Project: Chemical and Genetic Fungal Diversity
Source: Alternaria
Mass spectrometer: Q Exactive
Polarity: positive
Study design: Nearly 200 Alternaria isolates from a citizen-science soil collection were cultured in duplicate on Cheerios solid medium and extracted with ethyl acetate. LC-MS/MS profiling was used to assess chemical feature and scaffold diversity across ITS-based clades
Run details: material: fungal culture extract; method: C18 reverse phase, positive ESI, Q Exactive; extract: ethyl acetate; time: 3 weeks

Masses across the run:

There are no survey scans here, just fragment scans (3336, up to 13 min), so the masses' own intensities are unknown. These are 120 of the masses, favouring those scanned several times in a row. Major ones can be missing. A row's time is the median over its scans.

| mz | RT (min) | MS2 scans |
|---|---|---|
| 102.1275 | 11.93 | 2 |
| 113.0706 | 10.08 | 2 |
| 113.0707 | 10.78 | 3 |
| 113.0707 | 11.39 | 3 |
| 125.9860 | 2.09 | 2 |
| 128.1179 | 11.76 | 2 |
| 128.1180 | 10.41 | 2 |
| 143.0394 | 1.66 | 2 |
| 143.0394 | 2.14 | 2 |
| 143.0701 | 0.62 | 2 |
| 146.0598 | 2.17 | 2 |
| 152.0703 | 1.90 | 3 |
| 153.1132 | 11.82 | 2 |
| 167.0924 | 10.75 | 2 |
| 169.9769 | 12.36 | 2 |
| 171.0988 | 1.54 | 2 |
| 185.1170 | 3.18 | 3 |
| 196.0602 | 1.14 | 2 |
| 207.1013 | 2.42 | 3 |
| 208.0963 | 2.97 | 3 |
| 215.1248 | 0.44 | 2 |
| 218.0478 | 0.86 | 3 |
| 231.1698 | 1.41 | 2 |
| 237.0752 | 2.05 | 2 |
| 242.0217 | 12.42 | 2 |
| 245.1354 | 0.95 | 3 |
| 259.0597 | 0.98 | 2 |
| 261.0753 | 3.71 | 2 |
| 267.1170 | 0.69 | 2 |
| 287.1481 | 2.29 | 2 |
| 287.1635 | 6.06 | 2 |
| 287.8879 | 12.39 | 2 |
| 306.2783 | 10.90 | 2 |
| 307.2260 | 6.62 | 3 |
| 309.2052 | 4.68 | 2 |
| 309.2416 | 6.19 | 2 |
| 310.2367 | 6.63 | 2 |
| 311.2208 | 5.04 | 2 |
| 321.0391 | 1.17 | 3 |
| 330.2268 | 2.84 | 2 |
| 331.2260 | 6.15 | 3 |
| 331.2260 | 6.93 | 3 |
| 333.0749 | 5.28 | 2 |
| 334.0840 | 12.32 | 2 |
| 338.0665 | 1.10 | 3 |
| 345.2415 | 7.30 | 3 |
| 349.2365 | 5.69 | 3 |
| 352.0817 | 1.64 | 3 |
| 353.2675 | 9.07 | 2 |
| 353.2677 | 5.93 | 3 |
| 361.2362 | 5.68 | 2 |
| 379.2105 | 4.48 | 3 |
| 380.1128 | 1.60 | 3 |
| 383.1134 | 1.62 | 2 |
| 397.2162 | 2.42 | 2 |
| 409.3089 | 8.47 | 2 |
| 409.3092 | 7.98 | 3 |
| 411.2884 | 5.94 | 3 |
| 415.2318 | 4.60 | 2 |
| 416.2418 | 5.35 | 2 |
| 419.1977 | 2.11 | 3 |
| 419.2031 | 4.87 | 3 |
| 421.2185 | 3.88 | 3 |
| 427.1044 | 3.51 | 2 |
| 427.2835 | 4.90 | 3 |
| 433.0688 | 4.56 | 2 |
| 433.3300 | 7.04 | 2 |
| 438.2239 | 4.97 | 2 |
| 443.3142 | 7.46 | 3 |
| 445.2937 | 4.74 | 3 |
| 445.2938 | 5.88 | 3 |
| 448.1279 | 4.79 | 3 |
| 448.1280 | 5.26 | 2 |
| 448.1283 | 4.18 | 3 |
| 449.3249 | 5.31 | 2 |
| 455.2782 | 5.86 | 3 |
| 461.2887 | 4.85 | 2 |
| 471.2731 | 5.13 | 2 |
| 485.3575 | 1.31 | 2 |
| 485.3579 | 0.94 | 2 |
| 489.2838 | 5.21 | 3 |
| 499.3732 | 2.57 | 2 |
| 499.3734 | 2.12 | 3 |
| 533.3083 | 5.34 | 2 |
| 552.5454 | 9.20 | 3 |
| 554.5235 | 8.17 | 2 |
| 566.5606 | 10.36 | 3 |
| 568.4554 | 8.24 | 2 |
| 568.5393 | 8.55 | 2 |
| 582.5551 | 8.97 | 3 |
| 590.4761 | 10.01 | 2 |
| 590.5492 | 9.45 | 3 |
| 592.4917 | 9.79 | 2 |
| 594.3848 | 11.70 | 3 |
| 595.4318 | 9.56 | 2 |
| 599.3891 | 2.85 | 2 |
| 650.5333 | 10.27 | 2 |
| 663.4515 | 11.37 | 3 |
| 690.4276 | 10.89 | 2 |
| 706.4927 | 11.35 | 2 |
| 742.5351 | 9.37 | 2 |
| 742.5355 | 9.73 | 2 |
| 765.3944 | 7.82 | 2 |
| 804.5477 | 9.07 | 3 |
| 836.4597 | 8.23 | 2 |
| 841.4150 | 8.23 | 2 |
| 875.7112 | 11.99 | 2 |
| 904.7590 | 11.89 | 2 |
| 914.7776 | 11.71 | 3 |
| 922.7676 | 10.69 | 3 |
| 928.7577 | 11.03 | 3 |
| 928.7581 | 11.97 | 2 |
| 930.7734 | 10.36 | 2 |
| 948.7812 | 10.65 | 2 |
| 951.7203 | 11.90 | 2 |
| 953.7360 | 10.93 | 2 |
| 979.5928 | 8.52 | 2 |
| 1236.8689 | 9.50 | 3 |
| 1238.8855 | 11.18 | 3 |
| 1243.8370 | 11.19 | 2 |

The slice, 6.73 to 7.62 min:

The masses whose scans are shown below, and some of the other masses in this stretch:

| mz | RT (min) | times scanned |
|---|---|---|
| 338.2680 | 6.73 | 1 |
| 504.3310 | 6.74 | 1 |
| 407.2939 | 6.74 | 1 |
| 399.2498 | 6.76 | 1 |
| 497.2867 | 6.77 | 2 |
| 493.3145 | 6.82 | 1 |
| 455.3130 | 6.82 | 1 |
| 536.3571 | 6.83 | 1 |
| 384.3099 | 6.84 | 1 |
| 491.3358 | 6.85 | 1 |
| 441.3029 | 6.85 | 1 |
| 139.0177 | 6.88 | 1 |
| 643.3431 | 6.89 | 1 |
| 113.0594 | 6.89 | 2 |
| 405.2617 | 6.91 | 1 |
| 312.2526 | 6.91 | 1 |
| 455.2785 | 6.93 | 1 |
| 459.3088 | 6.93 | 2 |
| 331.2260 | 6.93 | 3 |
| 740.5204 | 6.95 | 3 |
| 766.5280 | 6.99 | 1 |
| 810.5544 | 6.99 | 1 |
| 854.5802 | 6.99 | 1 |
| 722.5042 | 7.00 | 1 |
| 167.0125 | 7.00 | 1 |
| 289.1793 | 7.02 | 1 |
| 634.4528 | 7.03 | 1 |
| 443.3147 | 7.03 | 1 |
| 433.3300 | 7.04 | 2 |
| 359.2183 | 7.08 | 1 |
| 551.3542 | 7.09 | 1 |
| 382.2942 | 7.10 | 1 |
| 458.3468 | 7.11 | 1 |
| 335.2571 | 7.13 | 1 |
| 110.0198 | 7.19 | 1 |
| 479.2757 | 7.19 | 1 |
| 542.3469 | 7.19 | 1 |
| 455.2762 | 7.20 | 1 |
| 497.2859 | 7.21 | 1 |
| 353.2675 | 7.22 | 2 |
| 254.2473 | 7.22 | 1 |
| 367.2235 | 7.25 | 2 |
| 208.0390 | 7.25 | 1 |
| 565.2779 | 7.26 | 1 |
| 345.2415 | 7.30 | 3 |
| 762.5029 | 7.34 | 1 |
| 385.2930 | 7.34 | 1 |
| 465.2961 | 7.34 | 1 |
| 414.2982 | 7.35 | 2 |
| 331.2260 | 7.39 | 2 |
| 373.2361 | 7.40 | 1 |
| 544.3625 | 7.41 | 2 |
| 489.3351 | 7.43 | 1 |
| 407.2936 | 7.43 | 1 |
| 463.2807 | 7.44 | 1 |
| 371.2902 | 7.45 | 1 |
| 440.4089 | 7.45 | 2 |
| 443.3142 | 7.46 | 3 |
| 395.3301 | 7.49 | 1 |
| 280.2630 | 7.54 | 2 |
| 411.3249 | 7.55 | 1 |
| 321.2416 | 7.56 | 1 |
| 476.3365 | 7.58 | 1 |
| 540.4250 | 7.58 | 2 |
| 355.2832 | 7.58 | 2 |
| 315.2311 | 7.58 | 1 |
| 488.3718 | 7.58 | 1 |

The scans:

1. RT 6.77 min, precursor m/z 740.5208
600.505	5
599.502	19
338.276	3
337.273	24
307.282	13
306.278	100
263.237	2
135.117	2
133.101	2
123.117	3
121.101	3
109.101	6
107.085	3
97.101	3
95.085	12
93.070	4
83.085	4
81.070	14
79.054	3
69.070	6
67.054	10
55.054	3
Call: C41H75NO8P+; most likely C41H74NO8P as [M+H]+. No structure assigned. Class: Glycerophospholipids.
Peak formulas, by exact mass:
  67.054 C5H7+
  69.070 C5H9+
  81.070 C6H9+
  83.085 C6H11+
  95.085 C7H11+
  109.101 C8H13+
  306.278 C20H36NO+
  337.273 C21H37O3+
  599.502 C39H67O4+ (C2H8NO4P lost)

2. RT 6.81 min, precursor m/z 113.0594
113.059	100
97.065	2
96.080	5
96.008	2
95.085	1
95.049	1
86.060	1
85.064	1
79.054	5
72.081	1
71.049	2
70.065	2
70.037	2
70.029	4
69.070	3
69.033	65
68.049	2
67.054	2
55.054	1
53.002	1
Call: Tentatively (Hydroxyethyl)methacrylate, C=C(C)C(=O)OCCO (C6H10O3, [M+H-H2O]+).
Possible structures for C6H10O3 [M+H-H2O]+ (probability):
  (Hydroxyethyl)methacrylate, C=C(C)C(=O)OCCO (0.67)
  something else (0.33)
Peak formulas, by exact mass:
  69.033 C4H5O+ (C2H4O lost)
  69.070 C5H9+ (CO2 lost)
  113.059 precursor

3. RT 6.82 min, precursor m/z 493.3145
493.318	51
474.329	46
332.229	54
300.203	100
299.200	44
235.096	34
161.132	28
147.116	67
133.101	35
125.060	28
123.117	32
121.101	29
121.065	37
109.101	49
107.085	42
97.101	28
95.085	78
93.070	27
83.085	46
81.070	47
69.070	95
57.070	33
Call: C28H45O7+; most likely C28H44O7 as [M+H]+. No structure assigned.
Peak formulas, by exact mass:
  57.070 C4H9+
  69.070 C5H9+
  81.070 C6H9+
  83.085 C6H11+
  93.070 C7H9+
  95.085 C7H11+
  97.101 C7H13+
  107.085 C8H11+
  109.101 C8H13+
  121.065 C8H9O+
  123.117 C9H15+
  125.060 C7H9O2+
  133.101 C10H13+
  147.116 C11H15+
  161.132 C12H17+
  235.096 C13H15O4+
  299.200 C20H27O2+ (C8H18O5 lost)
  493.318 precursor

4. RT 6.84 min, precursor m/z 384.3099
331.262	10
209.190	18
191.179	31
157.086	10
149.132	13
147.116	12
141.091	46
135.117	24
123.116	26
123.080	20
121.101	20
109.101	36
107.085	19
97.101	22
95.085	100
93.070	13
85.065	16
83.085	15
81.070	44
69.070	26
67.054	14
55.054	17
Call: C22H42NO4+; most likely C22H38O4 as [M+NH4]+. No structure assigned.
Peak formulas, by exact mass:
  55.054 C4H7+
  67.054 C5H7+
  69.070 C5H9+
  81.070 C6H9+
  83.085 C6H11+
  85.065 C5H9O+
  93.070 C7H9+
  95.085 C7H11+
  97.101 C7H13+
  107.085 C8H11+
  109.101 C8H13+
  123.080 C8H11O+
  123.116 C9H15+
  135.117 C10H15+
  141.091 C8H13O2+
  147.116 C11H15+
  149.132 C11H17+
  157.086 C8H13O3+
  191.179 C14H23+ (C8H19NO4 lost)
  209.190 C14H25O+ (C8H17NO3 lost)
  331.262 C22H35O2+ (2 H2O + NH3 lost)

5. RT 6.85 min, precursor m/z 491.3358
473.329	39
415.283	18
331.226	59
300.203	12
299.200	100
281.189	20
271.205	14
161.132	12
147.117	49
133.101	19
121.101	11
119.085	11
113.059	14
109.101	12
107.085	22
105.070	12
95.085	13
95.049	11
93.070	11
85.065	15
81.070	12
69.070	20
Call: Composition C29H47O6+; not identified further.
Peak formulas, by exact mass:
  69.070 C5H9+
  81.070 C6H9+
  85.065 C5H9O+
  93.070 C7H9+
  95.049 C6H7O+
  95.085 C7H11+
  105.070 C8H9+
  107.085 C8H11+
  109.101 C8H13+
  113.059 C6H9O2+
  119.085 C9H11+
  133.101 C10H13+
  147.117 C11H15+
  161.132 C12H17+
  271.205 C19H27O+
  299.200 C20H27O2+ (C9H20O4 lost)
  331.226 C21H31O3+ (C8H16O3 lost)
  415.283 C26H39O4+ (C3H8O2 lost)

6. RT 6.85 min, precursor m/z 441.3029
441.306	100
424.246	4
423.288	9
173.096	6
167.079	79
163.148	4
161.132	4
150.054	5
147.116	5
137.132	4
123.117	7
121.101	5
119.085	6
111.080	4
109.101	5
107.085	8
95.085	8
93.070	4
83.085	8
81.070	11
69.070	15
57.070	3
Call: Fragments with one fitting formula: 147.116 C11H15+, 123.117 C9H15+, 119.085 C9H11+, 111.080 C7H11O+, 109.101 C8H13+, 107.085 C8H11+, 95.085 C7H11+, 93.070 C7H9+, 83.085 C6H11+, 81.070 C6H9+, 69.070 C5H9+.

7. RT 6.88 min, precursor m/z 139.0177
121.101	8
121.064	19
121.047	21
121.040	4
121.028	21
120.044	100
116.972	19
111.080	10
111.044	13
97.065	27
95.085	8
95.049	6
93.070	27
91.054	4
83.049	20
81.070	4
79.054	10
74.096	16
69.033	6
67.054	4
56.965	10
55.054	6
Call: Reads as calcium adduct ion (CaC4H7N2O+). This scan alone may not settle the call.

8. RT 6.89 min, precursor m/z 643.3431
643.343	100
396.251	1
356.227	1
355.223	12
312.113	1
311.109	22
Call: C34H52NaO10+; most likely C34H52O10 as [M+Na]+. No structure assigned. Class: Prenol lipids.
Peak formulas, by exact mass:
  311.109 C13H20NaO7+
  355.223 C21H32NaO3+
  643.343 precursor

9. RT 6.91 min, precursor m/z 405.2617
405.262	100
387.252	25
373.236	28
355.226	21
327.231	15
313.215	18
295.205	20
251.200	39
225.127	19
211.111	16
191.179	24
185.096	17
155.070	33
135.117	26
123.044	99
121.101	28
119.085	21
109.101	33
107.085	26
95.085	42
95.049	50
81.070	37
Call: C24H37O5+; most likely C24H36O5 as [M+H]+. No structure assigned. Class: Prenol lipids.
Peak formulas, by exact mass:
  81.070 C6H9+
  95.049 C6H7O+
  95.085 C7H11+
  107.085 C8H11+
  109.101 C8H13+
  119.085 C9H11+
  123.044 C7H7O2+
  135.117 C10H15+
  155.070 C8H11O3+
  185.096 C13H13O+
  191.179 C14H23+
  211.111 C15H15O+
  251.200 C16H27O2+ (C8H10O3 lost)
  295.205 C21H27O+
  313.215 C21H29O2+ (C3H8O3 lost)
  327.231 C22H31O2+ (C2H6O3 lost)
  355.226 C23H31O3+
  373.236 C23H33O4+ (CH4O lost)
  387.252 C24H35O4+ (H2O lost)
  405.262 precursor

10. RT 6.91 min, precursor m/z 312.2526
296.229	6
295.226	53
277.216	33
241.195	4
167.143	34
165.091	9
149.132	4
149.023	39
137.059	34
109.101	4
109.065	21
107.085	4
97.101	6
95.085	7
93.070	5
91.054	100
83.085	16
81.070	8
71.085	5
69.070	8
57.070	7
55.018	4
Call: C18H34NO3+; most likely C18H30O3 as [M+NH4]+. No structure assigned.
Peak formulas, by exact mass:
  55.018 C3H3O+
  57.070 C4H9+
  69.070 C5H9+
  71.085 C5H11+
  81.070 C6H9+
  83.085 C6H11+
  91.054 C7H7+
  93.070 C7H9+
  95.085 C7H11+
  97.101 C7H13+
  109.065 C7H9O+
  109.101 C8H13+
  137.059 C8H9O2+
  149.132 C11H17+ (C7H17NO3 lost)
  165.091 C10H13O2+
  167.143 C11H19O+ (C7H15NO2 lost)
  241.195 C18H25+
  277.216 C18H29O2+ (H2O + NH3 lost)
  295.226 C18H31O3+ (NH3 lost)

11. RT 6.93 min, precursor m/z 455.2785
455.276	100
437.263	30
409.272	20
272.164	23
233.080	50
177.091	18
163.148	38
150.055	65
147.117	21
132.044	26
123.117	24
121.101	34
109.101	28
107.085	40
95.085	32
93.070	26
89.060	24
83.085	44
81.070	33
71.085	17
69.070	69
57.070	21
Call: Tentative composition C28H39O5+.
Peak formulas, by exact mass:
  57.070 C4H9+
  69.070 C5H9+
  71.085 C5H11+
  81.070 C6H9+
  83.085 C6H11+
  93.070 C7H9+
  95.085 C7H11+
  107.085 C8H11+
  109.101 C8H13+
  123.117 C9H15+
  147.117 C11H15+
  163.148 C12H19+
  177.091 C11H13O2+
  233.080 C13H13O4+
  409.272 C27H37O3+ (CH2O2 lost)
  455.276 precursor

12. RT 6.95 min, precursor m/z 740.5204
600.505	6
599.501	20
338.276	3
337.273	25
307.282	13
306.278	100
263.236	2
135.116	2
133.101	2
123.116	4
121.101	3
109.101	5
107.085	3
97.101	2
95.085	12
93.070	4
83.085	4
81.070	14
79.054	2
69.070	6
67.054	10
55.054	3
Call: C41H75NO8P+; most likely C41H74NO8P as [M+H]+. No structure assigned. Class: Glycerophospholipids.
Peak formulas, by exact mass:
  67.054 C5H7+
  69.070 C5H9+
  81.070 C6H9+
  83.085 C6H11+
  95.085 C7H11+
  109.101 C8H13+
  306.278 C20H36NO+
  337.273 C21H37O3+
  599.501 C39H67O4+ (C2H8NO4P lost)

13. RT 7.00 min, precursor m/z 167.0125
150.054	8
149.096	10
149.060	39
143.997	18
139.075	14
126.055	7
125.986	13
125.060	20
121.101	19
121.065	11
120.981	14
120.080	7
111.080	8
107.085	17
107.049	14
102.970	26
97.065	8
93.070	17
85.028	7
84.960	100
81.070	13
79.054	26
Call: Likely inorganic or metal-containing ion. This scan alone may not settle the call.

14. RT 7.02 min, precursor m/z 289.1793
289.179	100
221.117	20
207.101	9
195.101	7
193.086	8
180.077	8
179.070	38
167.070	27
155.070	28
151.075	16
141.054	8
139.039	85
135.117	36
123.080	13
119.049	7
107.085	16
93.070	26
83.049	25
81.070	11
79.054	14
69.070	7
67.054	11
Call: Composition C18H25O3+; not identified further.
Peak formulas, by exact mass:
  67.054 C5H7+
  69.070 C5H9+
  79.054 C6H7+
  81.070 C6H9+
  83.049 C5H7O+
  93.070 C7H9+ (C11H16O3 lost)
  107.085 C8H11+ (C10H14O3 lost)
  119.049 C8H7O+ (C10H18O2 lost)
  123.080 C8H11O+ (C10H14O2 lost)
  135.117 C10H15+ (C8H10O3 lost)
  139.039 C7H7O3+ (C11H18 lost)
  141.054 C7H9O3+ (C11H16 lost)
  151.075 C9H11O2+ (C9H14O lost)
  155.070 C8H11O3+ (C10H14 lost)
  167.070 C9H11O3+ (C9H14 lost)
  179.070 C10H11O3+ (C8H14 lost)
  193.086 C11H13O3+ (C7H12 lost)
  195.101 C11H15O3+ (C7H10 lost)
  207.101 C12H15O3+ (C6H10 lost)
  221.117 C13H17O3+ (C5H8 lost)
  289.179 precursor

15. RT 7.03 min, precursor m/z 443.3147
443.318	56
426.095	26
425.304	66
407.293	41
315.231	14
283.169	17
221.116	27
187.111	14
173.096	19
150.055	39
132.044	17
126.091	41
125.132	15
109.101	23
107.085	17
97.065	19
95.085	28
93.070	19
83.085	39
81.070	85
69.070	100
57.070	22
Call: Losses from the precursor: H2O to 425.304, 2 H2O to 407.293. Fragments with one fitting formula: 126.091 C7H12NO+, 125.132 C9H17+, 109.101 C8H13+, 107.085 C8H11+, 97.065 C6H9O+, 95.085 C7H11+, 93.070 C7H9+, 83.085 C6H11+, 81.070 C6H9+, 69.070 C5H9+, 57.070 C4H9+.

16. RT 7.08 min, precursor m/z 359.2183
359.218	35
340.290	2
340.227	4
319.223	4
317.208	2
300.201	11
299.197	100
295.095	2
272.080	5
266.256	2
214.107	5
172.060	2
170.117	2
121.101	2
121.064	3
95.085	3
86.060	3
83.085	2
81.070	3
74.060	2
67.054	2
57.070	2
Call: C20H32NaO4+; most likely C20H32O4 as [M+Na]+. No structure assigned.
Possible structures for C20H32O4 [M+Na]+ (probability):
  8-acetyloxyoctadeca-9,12,15-trienoic acid, CCC=CCC=CCC=CC(CCCCCCC(=O)O)OC(C)=O (0.15)
  CC(=O)OC1(C)CCC2C3CCC(CC(=O)O)C(C)C3CCC21C (0.08)
  9-acetyloxyoctadeca-10,12,15-trienoic acid, CCC=CCC=CC=CC(CCCCCCCC(=O)O)OC(C)=O (0.08)
  CC(=O)OC1CC(C)C2(CCCC(=O)O2)C2(C)CCCC(C)(C)C12 (0.04)
  something else (0.65)
Peak formulas, by exact mass:
  299.197 C18H28NaO2+ (C2H4O2 lost)
  359.218 precursor

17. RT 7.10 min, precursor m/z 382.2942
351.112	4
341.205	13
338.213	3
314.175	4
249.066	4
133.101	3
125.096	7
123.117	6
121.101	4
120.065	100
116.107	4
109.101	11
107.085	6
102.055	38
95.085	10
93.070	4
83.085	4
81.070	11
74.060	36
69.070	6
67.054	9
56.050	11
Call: Composition C22H40NO4+; not identified further. Class: Carboxylic acids and derivatives.
Peak formulas, by exact mass:
  56.050 C3H6N+
  67.054 C5H7+
  69.070 C5H9+
  74.060 C3H8NO+
  81.070 C6H9+
  93.070 C7H9+
  95.085 C7H11+
  102.055 C4H8NO2+
  107.085 C8H11+
  109.101 C8H13+
  120.065 C4H10NO3+
  123.117 C9H15+
  125.096 C8H13O+

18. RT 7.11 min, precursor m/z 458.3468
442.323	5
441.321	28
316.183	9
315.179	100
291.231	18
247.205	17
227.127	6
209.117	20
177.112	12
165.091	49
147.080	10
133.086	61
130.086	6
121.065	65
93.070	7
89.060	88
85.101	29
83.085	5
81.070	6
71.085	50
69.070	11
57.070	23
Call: Composition C25H48NO6+; not identified further. Class: Benzene and substituted derivatives.
Peak formulas, by exact mass:
  57.070 C4H9+
  69.070 C5H9+
  71.085 C5H11+
  81.070 C6H9+
  83.085 C6H11+
  85.101 C6H13+
  93.070 C7H9+
  121.065 C8H9O+
  147.080 C10H11O+
  165.091 C10H13O2+
  209.117 C12H17O3+
  227.127 C12H19O4+
  247.205 C17H27O+
  315.179 C16H27O6+ (C9H21N lost)
  441.321 C25H45O6+ (NH3 lost)

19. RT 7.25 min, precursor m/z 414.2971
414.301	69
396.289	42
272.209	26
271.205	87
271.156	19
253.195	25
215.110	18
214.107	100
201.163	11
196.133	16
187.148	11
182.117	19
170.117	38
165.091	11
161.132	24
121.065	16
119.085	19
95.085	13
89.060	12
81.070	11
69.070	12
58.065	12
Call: C26H40NO3+; most likely C26H39NO3 as [M+H]+. No structure assigned.
Possible structures for C26H39NO3 [M+H]+ (probability):
  CC=C(C)C1C=CC2CC(C)CC(C)C2C1C(O)=C1C(=O)C(C(C)CC)N(C)C1=O (0.27)
  Trichobotrysin E, CC=C(C)C1C(C)=CC2CCCC(C)C2C1C(O)=C1C(=O)C(C(C)CC)N(C)C1=O (0.17)
  something else (0.56)
Peak formulas, by exact mass:
  58.065 C3H8N+
  69.070 C5H9+
  81.070 C6H9+
  95.085 C7H11+
  119.085 C9H11+
  121.065 C8H9O+
  161.132 C12H17+
  165.091 C10H13O2+
  170.117 C9H16NO2+
  182.117 C10H16NO2+
  187.148 C14H19+
  196.133 C11H18NO2+
  201.163 C15H21+
  253.195 C19H25+ (C7H15NO3 lost)
  271.156 C17H21NO2+•
  271.205 C19H27O+ (C7H13NO2 lost)
  396.289 C26H38NO2+ (H2O lost)
  414.301 precursor

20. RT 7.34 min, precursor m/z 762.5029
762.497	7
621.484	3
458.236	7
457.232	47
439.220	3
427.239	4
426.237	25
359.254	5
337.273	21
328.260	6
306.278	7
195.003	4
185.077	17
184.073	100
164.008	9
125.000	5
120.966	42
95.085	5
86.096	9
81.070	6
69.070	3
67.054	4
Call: Composition C41H74NNaO8P+; not identified further. Class: Glycerophospholipids. Another ion of the same compound would help confirm this.
Peak formulas, by exact mass:
  81.070 C6H9+
  86.096 C5H12N+
  95.085 C7H11+
  164.008 C2H8NNaO4P+
  195.003 C3H9NaO6P+
  306.278 C20H36NO+
  328.260 C20H35NNaO+
  337.273 C21H37O3+
  359.254 C21H36NaO3+
  426.237 C20H38NNaO5P+
  457.232 C21H39NaO7P+
  762.497 precursor

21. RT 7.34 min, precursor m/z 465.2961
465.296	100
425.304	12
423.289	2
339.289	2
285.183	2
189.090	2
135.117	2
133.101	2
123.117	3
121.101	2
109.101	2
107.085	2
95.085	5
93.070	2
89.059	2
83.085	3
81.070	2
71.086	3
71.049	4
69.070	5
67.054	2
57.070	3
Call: C23H46O7P+; most likely C23H45O7P as [M+H]+. No structure assigned. Class: Glycerophospholipids. This scan alone may not settle the call.
Possible structures for C23H45O7P [M+H]+ (probability):
  CCCCCCCCC=CCCCCCCCC(=O)OCC(O)COP(=O)(O)OCC (0.19)
  CCCCCCCCC=CCCCCCCCC(=O)OCC(O)COP(=O)(OC)OC (0.04)
  something else (0.77)
Peak formulas, by exact mass:
  57.070 C4H9+
  67.054 C5H7+
  69.070 C5H9+
  71.049 C4H7O+
  71.086 C5H11+
  81.070 C6H9+
  83.085 C6H11+
  89.059 C4H9O2+
  93.070 C7H9+
  95.085 C7H11+
  107.085 C8H11+
  109.101 C8H13+
  123.117 C9H15+
  133.101 C10H13+
  135.117 C10H15+
  189.090 C12H13O2+
  339.289 C21H39O3+ (C2H7O4P lost)
  465.296 precursor

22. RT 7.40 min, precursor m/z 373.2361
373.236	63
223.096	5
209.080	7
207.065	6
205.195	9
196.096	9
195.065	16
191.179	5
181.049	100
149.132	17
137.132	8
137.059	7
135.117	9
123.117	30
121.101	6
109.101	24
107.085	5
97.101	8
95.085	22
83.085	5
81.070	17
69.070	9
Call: Composition C23H33O4+; not identified further.
Peak formulas, by exact mass:
  69.070 C5H9+
  81.070 C6H9+
  83.085 C6H11+
  95.085 C7H11+
  97.101 C7H13+
  107.085 C8H11+
  109.101 C8H13+
  123.117 C9H15+
  135.117 C10H15+
  137.059 C8H9O2+
  137.132 C10H17+
  149.132 C11H17+
  181.049 C9H9O4+ (C14H24 lost)
  191.179 C14H23+ (C9H10O4 lost)
  195.065 C10H11O4+ (C13H22 lost)
  205.195 C15H25+ (C8H8O4 lost)
  207.065 C11H11O4+ (C12H22 lost)
  209.080 C11H13O4+ (C12H20 lost)
  223.096 C12H15O4+ (C11H18 lost)
  373.236 precursor

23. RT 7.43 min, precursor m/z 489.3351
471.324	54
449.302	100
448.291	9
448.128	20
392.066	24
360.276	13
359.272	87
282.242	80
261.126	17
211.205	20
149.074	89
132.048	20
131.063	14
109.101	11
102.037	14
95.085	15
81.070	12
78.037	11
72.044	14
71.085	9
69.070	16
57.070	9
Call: C25H49N2O5S+; most likely C25H48N2O5S as [M+H]+. No structure assigned. Class: Fatty Acyls.
Possible structures for C25H48N2O5S [M+H]+ (probability):
  CCCCCCCCCCCCCC(=O)SCCNC(=O)CCNC(=O)C(O)C(C)(C)CO (in silico) (0.12)
  something else (0.88)
Peak formulas, by exact mass:
  57.070 C4H9+
  69.070 C5H9+
  71.085 C5H11+
  72.044 C3H6NO+
  78.037 C2H8NS+
  81.070 C6H9+
  95.085 C7H11+
  102.037 C4H8NS+
  109.101 C8H13+
  131.063 C5H11N2S+
  132.048 C5H10NOS+
  149.074 C5H13N2OS+
  211.205 C14H27O+
  282.242 C17H32NO2+
  359.272 C19H39N2O2S+ (C6H10O3 lost)
  449.302 C22H45N2O5S+ (C3H4 lost)
  471.324 C25H47N2O4S+ (H2O lost)

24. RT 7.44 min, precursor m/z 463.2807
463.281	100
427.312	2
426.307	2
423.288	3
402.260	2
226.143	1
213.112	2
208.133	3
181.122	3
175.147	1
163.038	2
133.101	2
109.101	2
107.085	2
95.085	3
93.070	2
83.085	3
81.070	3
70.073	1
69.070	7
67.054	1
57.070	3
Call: Composition C28H40NaO4+; not identified further. Another ion of the same compound would help confirm this.
Peak formulas, by exact mass:
  57.070 C4H9+
  67.054 C5H7+
  69.070 C5H9+
  81.070 C6H9+
  83.085 C6H11+
  93.070 C7H9+
  95.085 C7H11+
  107.085 C8H11+
  109.101 C8H13+
  133.101 C10H13+
  163.038 C9H7O3+
  175.147 C13H19+
  181.122 C11H17O2+
  213.112 C11H17O4+
  423.288 C28H39O3+ (HNaO lost)
  463.281 precursor

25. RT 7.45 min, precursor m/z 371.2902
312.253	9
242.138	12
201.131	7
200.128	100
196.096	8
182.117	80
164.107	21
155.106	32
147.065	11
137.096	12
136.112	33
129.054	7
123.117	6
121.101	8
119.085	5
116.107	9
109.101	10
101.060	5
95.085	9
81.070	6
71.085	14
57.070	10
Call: Composition C20H39N2O4+; not identified further. Class: Fatty Acyls.
Peak formulas, by exact mass:
  57.070 C4H9+
  71.085 C5H11+
  81.070 C6H9+
  95.085 C7H11+
  101.060 C5H9O2+
  109.101 C8H13+
  116.107 C6H14NO+
  119.085 C9H11+
  123.117 C9H15+
  129.054 C6H9O3+
  136.112 C9H14N+
  137.096 C9H13O+
  147.065 C6H11O4+
  155.106 C9H15O2+
  164.107 C10H14NO+
  182.117 C10H16NO2+ (C10H23NO2 lost)
  196.096 C10H14NO3+
  200.128 C10H18NO3+ (C10H21NO lost)
  242.138 C12H20NO4+ (C8H19N lost)
  312.253 C18H34NO3+ (C2H5NO lost)

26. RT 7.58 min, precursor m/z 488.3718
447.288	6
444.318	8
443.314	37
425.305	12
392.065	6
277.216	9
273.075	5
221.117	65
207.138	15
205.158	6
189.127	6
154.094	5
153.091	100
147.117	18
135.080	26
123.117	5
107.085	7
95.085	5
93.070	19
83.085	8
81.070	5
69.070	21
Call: C30H50NO4+; most likely C30H46O4 as [M+NH4]+. No structure assigned.
Peak formulas, by exact mass:
  69.070 C5H9+
  81.070 C6H9+
  83.085 C6H11+
  93.070 C7H9+
  95.085 C7H11+
  107.085 C8H11+
  123.117 C9H15+
  135.080 C9H11O+
  147.117 C11H15+
  153.091 C9H13O2+
  189.127 C13H17O+
  205.158 C14H21O+
  207.138 C13H19O2+
  221.117 C13H17O3+
  277.216 C18H29O2+
  425.305 C28H41O3+
  443.314 C28H43O4+ (C2H7N lost)

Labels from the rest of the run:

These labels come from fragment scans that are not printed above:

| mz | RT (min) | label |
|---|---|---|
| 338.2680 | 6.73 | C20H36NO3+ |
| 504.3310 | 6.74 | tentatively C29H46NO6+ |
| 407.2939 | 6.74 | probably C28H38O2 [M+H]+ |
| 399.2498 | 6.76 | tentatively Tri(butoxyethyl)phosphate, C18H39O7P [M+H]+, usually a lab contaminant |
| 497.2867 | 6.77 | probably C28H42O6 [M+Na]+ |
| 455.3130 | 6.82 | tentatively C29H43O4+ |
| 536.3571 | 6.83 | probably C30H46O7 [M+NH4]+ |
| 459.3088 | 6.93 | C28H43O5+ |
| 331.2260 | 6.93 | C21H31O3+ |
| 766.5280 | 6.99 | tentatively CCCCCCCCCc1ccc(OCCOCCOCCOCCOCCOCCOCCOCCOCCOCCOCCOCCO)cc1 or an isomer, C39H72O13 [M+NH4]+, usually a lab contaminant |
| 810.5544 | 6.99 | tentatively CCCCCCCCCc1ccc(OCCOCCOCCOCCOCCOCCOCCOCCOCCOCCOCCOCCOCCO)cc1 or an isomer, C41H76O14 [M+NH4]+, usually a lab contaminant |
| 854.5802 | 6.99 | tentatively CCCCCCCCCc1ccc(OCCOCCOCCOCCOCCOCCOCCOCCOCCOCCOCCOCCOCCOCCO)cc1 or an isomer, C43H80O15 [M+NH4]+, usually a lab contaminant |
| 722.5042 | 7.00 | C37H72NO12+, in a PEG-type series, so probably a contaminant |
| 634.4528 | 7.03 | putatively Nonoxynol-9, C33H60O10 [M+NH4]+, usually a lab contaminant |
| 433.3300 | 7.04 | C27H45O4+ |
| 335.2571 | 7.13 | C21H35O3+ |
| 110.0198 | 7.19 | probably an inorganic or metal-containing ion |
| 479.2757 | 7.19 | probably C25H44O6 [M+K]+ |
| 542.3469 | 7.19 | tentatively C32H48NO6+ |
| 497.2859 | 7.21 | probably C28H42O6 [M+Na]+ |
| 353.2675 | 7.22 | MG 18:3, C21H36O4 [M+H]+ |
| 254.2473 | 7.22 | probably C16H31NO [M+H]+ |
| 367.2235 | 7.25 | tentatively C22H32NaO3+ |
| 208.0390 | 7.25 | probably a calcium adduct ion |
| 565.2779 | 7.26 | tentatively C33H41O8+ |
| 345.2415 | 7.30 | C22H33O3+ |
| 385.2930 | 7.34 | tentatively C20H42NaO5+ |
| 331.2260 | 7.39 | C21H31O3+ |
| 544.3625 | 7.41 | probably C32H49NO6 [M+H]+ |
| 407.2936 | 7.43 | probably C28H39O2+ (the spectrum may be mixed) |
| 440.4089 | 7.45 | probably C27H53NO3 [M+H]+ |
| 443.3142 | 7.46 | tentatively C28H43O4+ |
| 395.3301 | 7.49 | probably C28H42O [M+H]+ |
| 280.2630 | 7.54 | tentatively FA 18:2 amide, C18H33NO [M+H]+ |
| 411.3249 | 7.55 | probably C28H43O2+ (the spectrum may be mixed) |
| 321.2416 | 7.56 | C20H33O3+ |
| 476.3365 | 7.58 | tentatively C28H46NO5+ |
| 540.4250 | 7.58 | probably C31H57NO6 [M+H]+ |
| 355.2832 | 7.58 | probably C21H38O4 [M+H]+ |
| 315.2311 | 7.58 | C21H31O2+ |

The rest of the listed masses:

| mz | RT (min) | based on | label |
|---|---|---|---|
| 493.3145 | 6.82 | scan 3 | probably C28H44O7 [M+H]+ |
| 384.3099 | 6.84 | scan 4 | probably C22H38O4 [M+NH4]+ |
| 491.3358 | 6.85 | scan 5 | C29H47O6+ |
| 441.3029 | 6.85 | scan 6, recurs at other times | not assigned (perhaps background, or a peak's tail) |
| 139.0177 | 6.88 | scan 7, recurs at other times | probably a calcium adduct ion (perhaps background, or a peak's tail) |
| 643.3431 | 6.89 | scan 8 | probably C34H52O10 [M+Na]+ |
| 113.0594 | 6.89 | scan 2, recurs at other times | tentatively (Hydroxyethyl)methacrylate, C6H10O3 [M+H-H2O]+, usually a lab contaminant (perhaps background, or a peak's tail) |
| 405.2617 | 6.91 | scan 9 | probably C24H36O5 [M+H]+ |
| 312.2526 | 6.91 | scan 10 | probably C18H30O3 [M+NH4]+ |
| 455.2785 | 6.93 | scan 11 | tentatively C28H39O5+ |
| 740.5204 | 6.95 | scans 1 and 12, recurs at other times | probably C41H74NO8P [M+H]+ (perhaps background, or a peak's tail) |
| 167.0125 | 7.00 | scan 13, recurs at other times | probably an inorganic or metal-containing ion (perhaps background, or a peak's tail) |
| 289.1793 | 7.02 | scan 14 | C18H25O3+ |
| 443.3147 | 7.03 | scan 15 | not assigned |
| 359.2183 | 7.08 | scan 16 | probably C20H32O4 [M+Na]+ |
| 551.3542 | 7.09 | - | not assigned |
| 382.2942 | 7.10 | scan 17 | C22H40NO4+ |
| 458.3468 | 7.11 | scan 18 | C25H48NO6+ |
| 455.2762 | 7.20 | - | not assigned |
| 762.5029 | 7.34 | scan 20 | probably C41H74NNaO8P+ |
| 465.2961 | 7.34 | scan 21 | probably C23H45O7P [M+H]+ |
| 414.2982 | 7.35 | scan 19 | probably C26H39NO3 [M+H]+ |
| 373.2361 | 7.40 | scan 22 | C23H33O4+ |
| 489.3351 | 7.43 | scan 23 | probably C25H48N2O5S [M+H]+ |
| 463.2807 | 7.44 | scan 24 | probably C28H40NaO4+ |
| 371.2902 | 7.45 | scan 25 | C20H39N2O4+ |
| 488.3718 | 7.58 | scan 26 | probably C30H46O4 [M+NH4]+ |